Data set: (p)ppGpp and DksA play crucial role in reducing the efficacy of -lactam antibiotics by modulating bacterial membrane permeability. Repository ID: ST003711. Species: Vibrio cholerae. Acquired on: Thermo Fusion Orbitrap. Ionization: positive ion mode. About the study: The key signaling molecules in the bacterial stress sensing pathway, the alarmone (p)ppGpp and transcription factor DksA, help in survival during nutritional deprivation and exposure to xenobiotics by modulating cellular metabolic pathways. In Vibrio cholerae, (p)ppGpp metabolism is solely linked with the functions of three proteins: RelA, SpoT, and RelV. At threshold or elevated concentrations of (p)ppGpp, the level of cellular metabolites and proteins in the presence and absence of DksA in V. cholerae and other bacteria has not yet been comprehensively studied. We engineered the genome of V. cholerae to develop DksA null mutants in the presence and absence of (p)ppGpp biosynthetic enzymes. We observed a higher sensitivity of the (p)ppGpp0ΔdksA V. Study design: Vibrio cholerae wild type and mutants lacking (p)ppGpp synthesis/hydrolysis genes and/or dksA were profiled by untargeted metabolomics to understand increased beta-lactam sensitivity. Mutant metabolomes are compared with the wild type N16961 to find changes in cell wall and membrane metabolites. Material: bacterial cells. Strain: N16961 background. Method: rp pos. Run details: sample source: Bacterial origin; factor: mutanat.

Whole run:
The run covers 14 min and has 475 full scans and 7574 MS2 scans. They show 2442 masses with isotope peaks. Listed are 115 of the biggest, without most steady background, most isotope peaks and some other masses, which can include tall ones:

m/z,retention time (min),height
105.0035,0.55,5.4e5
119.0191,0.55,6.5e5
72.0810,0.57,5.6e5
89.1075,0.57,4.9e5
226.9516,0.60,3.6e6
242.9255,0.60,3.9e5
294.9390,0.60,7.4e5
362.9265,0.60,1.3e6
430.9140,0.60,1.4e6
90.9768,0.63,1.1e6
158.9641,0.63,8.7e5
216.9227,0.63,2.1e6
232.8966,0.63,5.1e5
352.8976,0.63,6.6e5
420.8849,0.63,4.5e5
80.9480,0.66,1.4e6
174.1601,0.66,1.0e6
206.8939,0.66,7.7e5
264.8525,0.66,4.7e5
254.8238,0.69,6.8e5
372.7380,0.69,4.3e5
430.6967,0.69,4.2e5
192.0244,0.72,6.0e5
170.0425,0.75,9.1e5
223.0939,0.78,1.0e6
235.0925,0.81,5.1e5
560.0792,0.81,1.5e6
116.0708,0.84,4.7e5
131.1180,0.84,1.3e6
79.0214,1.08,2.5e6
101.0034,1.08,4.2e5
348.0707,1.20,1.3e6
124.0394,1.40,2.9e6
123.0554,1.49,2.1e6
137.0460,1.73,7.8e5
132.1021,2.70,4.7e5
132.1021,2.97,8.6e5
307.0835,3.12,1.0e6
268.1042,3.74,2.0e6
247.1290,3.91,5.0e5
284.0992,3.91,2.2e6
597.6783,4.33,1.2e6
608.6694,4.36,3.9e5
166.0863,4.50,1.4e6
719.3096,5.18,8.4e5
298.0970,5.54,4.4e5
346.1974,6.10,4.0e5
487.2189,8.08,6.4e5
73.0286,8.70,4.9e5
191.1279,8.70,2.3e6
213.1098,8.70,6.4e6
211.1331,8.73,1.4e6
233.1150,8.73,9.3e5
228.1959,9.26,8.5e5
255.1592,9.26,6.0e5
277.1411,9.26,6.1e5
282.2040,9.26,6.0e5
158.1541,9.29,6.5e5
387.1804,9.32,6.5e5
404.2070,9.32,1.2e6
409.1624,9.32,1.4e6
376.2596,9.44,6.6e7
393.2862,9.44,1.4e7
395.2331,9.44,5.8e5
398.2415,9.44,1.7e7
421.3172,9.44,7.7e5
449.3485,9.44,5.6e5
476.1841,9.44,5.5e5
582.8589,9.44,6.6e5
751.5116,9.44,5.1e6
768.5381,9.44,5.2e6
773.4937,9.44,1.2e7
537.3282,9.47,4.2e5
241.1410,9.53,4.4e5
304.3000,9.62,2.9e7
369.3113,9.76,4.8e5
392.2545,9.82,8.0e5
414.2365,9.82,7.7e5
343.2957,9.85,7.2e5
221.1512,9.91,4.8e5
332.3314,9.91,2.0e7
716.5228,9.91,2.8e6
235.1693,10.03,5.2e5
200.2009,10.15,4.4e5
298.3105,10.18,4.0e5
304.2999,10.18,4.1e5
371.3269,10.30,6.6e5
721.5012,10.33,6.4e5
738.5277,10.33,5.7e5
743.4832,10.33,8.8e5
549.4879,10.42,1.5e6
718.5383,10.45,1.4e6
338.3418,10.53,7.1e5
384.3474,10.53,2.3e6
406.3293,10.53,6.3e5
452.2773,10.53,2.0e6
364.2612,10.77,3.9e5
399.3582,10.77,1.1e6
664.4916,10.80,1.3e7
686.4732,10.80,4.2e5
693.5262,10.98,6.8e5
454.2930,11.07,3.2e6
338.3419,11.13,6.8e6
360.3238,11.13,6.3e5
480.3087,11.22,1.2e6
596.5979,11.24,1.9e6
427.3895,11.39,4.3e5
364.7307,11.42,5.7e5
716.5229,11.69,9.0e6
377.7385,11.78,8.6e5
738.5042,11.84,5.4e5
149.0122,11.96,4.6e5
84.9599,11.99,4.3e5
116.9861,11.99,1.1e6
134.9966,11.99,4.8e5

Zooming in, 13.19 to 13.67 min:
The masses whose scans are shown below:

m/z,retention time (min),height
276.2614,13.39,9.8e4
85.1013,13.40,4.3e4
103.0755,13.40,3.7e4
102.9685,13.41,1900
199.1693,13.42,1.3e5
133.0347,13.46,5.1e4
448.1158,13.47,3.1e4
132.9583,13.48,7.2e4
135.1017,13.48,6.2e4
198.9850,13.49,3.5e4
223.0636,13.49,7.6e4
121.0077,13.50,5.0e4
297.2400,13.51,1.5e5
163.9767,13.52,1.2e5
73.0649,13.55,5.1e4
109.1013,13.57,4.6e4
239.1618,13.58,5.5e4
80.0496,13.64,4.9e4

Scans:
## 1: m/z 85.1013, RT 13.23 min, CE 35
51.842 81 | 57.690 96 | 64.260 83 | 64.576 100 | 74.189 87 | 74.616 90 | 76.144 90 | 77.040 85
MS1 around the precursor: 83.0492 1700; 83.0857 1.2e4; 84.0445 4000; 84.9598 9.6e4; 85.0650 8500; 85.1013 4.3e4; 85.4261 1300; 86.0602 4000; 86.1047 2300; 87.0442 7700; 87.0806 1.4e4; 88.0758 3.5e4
Ion formula probably C6H13+. This scan alone may not settle the call. Much of the strong signal is not assigned to this ion. The spectrum may be mixed.

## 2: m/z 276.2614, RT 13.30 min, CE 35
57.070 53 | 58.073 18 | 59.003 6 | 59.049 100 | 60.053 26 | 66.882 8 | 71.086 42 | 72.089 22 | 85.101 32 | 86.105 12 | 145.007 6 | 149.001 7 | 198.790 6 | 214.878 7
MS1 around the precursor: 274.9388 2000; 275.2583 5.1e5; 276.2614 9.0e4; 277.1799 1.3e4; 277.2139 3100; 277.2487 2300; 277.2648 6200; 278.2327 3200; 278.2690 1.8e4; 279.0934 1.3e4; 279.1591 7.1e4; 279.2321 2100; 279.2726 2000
C16H35O3+; most likely C16H34O3 as [M+H]+. No structure assigned. The selected precursor is its M+1 isotope peak.

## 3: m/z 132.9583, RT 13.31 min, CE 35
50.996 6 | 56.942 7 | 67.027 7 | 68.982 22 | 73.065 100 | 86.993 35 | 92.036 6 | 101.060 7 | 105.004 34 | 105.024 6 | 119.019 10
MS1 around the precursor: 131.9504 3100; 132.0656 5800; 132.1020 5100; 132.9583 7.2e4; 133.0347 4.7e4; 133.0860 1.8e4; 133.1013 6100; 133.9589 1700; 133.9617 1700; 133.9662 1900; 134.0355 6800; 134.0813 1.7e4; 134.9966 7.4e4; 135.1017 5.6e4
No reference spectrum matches. Formula: undetermined. The spectrum may be mixed.

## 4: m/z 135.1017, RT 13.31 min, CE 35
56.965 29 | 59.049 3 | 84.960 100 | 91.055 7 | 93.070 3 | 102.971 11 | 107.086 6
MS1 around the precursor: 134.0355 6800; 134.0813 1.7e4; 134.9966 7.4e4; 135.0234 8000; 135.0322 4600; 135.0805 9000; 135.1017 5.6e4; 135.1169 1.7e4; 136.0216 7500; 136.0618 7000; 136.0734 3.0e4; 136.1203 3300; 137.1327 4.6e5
Ion formula probably C6H15O3+. Much of the strong signal is not assigned to this ion. The spectrum may be mixed.

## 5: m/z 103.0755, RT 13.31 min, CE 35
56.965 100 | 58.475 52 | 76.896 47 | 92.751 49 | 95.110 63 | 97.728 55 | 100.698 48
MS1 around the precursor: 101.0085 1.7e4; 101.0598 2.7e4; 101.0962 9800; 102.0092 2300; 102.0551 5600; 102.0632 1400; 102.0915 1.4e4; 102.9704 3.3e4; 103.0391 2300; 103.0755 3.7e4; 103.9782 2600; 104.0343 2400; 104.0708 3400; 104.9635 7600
C5H11O2+; most likely C5H10O2 as [M+H]+. No structure assigned. Much of the strong signal is not assigned to this ion.

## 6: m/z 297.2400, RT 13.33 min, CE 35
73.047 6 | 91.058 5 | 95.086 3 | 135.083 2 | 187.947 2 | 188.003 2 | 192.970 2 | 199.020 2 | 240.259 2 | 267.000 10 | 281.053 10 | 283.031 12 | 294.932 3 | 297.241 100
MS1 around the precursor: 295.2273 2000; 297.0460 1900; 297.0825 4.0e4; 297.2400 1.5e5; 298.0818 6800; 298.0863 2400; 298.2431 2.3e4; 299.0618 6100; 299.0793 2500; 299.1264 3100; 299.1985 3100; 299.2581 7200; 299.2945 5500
Ion formula C16H34NaO3+; adduct and structure open. This ion alone may not settle the call.

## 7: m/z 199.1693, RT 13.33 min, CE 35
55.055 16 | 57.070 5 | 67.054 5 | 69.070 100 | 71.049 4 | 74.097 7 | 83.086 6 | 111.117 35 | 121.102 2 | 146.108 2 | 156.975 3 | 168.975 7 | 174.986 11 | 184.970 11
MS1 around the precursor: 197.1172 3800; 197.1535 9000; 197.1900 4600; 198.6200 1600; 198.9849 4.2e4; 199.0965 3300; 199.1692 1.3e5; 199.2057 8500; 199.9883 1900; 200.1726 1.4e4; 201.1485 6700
C12H23O2+; most likely C12H22O2 as [M+H]+. No structure assigned.
Peak formulas, by exact mass: m/z 55.055 C4H7+ loss of C8H16O2; m/z 57.070 C4H9+ loss of C8H14O2; m/z 67.054 C5H7+ loss of C7H16O2; m/z 69.070 C5H9+ loss of C7H14O2; m/z 71.049 C4H7O+ loss of C8H16O; m/z 83.086 C6H11+ loss of C6H12O2; m/z 111.117 C8H15+ loss of C4H8O2

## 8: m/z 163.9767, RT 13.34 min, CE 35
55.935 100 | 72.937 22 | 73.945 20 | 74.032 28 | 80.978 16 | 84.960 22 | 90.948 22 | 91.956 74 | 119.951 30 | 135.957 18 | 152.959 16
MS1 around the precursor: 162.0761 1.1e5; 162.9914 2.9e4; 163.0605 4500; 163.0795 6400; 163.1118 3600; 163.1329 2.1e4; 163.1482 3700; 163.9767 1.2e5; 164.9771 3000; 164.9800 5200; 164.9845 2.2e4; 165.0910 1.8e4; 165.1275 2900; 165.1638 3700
Reads as inorganic or metal-containing ion.

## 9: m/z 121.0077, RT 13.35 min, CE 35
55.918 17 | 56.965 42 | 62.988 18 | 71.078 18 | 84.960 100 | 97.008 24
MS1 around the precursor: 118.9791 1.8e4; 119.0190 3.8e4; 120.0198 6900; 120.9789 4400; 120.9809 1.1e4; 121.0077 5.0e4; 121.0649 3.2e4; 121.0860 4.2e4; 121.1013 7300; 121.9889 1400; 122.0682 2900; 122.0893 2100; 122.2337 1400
Reads as calcium adduct ion (CaC4H5N2+). The spectrum may be mixed.

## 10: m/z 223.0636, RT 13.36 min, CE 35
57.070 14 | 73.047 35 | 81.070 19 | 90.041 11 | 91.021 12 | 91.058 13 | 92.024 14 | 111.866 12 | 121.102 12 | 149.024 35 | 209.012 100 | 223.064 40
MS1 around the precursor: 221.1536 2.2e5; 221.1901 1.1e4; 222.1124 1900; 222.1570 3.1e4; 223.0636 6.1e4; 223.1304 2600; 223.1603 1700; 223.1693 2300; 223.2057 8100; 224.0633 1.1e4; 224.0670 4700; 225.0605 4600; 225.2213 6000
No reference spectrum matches. Formula: undetermined. Losses from the precursor: C5H8O4 to 91.021. Small ions: 81.070 C6H9+, 57.070 C4H9+.

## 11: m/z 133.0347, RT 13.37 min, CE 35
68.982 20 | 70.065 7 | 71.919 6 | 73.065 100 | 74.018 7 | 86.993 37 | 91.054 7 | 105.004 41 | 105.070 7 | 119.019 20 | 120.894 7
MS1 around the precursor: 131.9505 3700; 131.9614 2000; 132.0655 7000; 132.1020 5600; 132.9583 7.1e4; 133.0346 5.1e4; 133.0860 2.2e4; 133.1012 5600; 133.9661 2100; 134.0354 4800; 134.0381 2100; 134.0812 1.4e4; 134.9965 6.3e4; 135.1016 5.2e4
Reads as magnesium adduct ion (MgC3H9O4+). The spectrum may be mixed.

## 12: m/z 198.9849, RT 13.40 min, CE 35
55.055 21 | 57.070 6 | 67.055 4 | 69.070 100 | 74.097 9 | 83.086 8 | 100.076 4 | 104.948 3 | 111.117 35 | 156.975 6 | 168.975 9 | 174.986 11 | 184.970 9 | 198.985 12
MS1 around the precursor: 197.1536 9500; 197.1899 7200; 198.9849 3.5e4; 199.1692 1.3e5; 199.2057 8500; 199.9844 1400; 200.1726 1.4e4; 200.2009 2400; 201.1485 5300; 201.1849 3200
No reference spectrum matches. Formula: undetermined. The spectrum may be mixed.

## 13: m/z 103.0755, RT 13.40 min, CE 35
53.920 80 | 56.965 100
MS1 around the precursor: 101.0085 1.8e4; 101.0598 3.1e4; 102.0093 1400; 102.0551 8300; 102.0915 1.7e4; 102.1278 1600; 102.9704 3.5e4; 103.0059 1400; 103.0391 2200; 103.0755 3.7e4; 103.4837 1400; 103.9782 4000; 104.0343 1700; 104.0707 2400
Ion formula probably C5H11O2+. This scan alone may not settle the call. Much of the strong signal is not assigned to this ion. The spectrum may be mixed.

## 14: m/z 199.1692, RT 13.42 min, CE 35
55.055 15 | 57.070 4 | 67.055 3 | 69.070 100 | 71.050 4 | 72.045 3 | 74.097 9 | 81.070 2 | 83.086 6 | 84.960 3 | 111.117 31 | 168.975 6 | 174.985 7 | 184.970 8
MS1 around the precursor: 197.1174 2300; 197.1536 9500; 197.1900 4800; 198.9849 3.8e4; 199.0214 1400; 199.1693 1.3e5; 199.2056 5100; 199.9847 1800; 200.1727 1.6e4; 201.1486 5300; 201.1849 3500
C12H23O2+; most likely C12H22O2 as [M+H]+. No structure assigned.
Peak formulas, by exact mass: m/z 55.055 C4H7+ loss of C8H16O2; m/z 69.070 C5H9+ loss of C7H14O2; m/z 83.086 C6H11+ loss of C6H12O2; m/z 111.117 C8H15+ loss of C4H8O2

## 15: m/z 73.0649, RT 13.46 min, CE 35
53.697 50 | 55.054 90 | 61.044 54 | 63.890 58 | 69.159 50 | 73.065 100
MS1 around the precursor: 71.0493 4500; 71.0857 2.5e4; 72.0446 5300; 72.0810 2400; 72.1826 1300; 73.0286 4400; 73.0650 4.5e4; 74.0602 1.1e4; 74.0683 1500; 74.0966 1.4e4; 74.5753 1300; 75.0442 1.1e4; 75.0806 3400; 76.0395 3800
C4H9O+; most likely C4H8O as [M+H]+. No structure assigned. Much of the strong signal is not assigned to this ion.

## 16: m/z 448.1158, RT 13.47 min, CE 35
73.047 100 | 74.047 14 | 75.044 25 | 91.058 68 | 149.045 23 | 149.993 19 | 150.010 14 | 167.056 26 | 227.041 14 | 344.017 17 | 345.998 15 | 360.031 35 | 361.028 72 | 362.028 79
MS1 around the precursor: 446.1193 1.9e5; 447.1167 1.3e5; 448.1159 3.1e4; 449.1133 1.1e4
Reads as metal adduct ion.

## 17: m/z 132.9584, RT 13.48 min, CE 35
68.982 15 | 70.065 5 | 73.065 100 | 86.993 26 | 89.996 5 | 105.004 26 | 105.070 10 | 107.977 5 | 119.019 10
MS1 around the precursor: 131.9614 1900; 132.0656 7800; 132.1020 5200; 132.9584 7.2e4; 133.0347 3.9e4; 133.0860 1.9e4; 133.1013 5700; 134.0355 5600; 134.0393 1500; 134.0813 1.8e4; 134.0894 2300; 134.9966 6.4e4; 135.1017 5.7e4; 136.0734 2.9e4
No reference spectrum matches. Formula: undetermined.

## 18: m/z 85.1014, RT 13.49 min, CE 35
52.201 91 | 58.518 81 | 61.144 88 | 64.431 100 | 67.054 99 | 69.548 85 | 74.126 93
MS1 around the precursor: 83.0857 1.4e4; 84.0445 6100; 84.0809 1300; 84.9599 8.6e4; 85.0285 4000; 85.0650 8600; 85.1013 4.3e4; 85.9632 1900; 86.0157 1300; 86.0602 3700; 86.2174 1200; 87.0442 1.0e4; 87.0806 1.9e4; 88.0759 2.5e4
Ion formula probably C6H13+. This scan alone may not settle the call. Much of the strong signal is not assigned to this ion. The spectrum may be mixed.

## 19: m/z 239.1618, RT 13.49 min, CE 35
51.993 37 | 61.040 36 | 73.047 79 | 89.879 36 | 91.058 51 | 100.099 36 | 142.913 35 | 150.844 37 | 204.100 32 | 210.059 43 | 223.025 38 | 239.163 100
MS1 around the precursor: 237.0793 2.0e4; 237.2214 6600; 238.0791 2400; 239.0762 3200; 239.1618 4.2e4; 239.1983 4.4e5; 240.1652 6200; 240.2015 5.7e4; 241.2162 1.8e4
Reads as siloxane background ion. This scan alone may not settle the call. The spectrum may be mixed.

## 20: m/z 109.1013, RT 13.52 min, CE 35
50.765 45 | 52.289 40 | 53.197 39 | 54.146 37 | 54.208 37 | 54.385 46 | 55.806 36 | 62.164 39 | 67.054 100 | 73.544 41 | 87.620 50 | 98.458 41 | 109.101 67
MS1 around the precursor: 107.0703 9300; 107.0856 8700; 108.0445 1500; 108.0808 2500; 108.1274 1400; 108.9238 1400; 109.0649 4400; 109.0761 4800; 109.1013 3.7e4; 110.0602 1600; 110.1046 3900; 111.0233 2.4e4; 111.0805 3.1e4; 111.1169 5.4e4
Ion formula C8H13+; adduct and structure open. This scan alone may not settle the call. Much of the strong signal is not assigned to this ion.

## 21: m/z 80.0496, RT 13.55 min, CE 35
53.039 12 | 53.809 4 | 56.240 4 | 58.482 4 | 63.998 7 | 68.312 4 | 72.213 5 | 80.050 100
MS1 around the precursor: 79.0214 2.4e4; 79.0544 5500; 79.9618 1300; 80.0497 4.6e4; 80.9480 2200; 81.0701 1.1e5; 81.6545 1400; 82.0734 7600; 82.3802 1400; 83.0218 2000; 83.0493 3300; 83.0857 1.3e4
Ion formula probably C5H6N+.

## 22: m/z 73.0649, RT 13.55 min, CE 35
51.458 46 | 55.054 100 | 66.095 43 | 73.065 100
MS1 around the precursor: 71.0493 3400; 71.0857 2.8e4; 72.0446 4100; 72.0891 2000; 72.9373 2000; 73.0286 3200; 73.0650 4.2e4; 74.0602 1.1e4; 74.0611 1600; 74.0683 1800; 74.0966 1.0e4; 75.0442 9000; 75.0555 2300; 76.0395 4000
Ion formula C4H9O+; adduct and structure open. This scan alone may not settle the call.
Peak formulas, by exact mass: m/z 55.054 C4H7+ loss of H2O; m/z 73.065 precursor
Structure candidates for C4H8O [M+H]+, most likely first: 2-methylpropanal, CC(C)C=O: 0.33; Butanone, CCC(C)=O: 0.11; Butanal, CCCC=O: 0.10; other: 0.46

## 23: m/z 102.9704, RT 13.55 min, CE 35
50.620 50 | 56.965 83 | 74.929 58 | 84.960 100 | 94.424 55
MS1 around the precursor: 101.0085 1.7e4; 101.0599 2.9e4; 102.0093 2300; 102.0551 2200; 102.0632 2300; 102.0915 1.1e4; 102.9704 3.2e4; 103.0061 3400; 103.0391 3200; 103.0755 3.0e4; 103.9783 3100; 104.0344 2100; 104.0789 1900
Reads as inorganic or metal-containing ion. The spectrum may be mixed.

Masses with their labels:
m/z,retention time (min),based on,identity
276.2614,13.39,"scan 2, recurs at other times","perhaps an isotope peak of C16H35O3+ (perhaps background, or a peak's tail)"
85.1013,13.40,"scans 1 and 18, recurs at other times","tentatively C6H13+ (the spectrum may be mixed) (perhaps background, or a peak's tail)"
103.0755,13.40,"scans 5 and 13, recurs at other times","probably C5H10O2 [M+H]+ (the spectrum may be mixed) (perhaps background, or a peak's tail)"
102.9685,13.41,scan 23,probably an inorganic or metal-containing ion
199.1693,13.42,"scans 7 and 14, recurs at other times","probably C12H22O2 [M+H]+ (perhaps background, or a peak's tail)"
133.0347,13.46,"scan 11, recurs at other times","probably a magnesium adduct ion (perhaps background, or a peak's tail)"
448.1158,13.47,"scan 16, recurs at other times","probably a metal adduct ion (perhaps background, or a peak's tail)"
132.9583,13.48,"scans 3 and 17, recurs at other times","unknown (perhaps background, or a peak's tail)"
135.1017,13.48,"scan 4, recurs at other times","tentatively C6H15O3+ (the spectrum may be mixed) (perhaps background, or a peak's tail)"
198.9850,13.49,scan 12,unknown
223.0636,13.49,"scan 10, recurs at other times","unknown (perhaps background, or a peak's tail)"
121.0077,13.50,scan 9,probably a calcium adduct ion
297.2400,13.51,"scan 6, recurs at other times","probably C16H34NaO3+ (perhaps background, or a peak's tail)"
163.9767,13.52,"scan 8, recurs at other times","probably an inorganic or metal-containing ion (perhaps background, or a peak's tail)"
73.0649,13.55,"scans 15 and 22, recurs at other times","probably C4H8O [M+H]+ (the spectrum may be mixed) (perhaps background, or a peak's tail)"
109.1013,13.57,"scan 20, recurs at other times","probably C8H13+ (the spectrum may be mixed) (perhaps background, or a peak's tail)"
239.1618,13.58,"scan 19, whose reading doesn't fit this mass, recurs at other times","unknown (perhaps background, or a peak's tail)"
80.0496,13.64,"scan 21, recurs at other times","tentatively C5H6N+ (perhaps background, or a peak's tail)"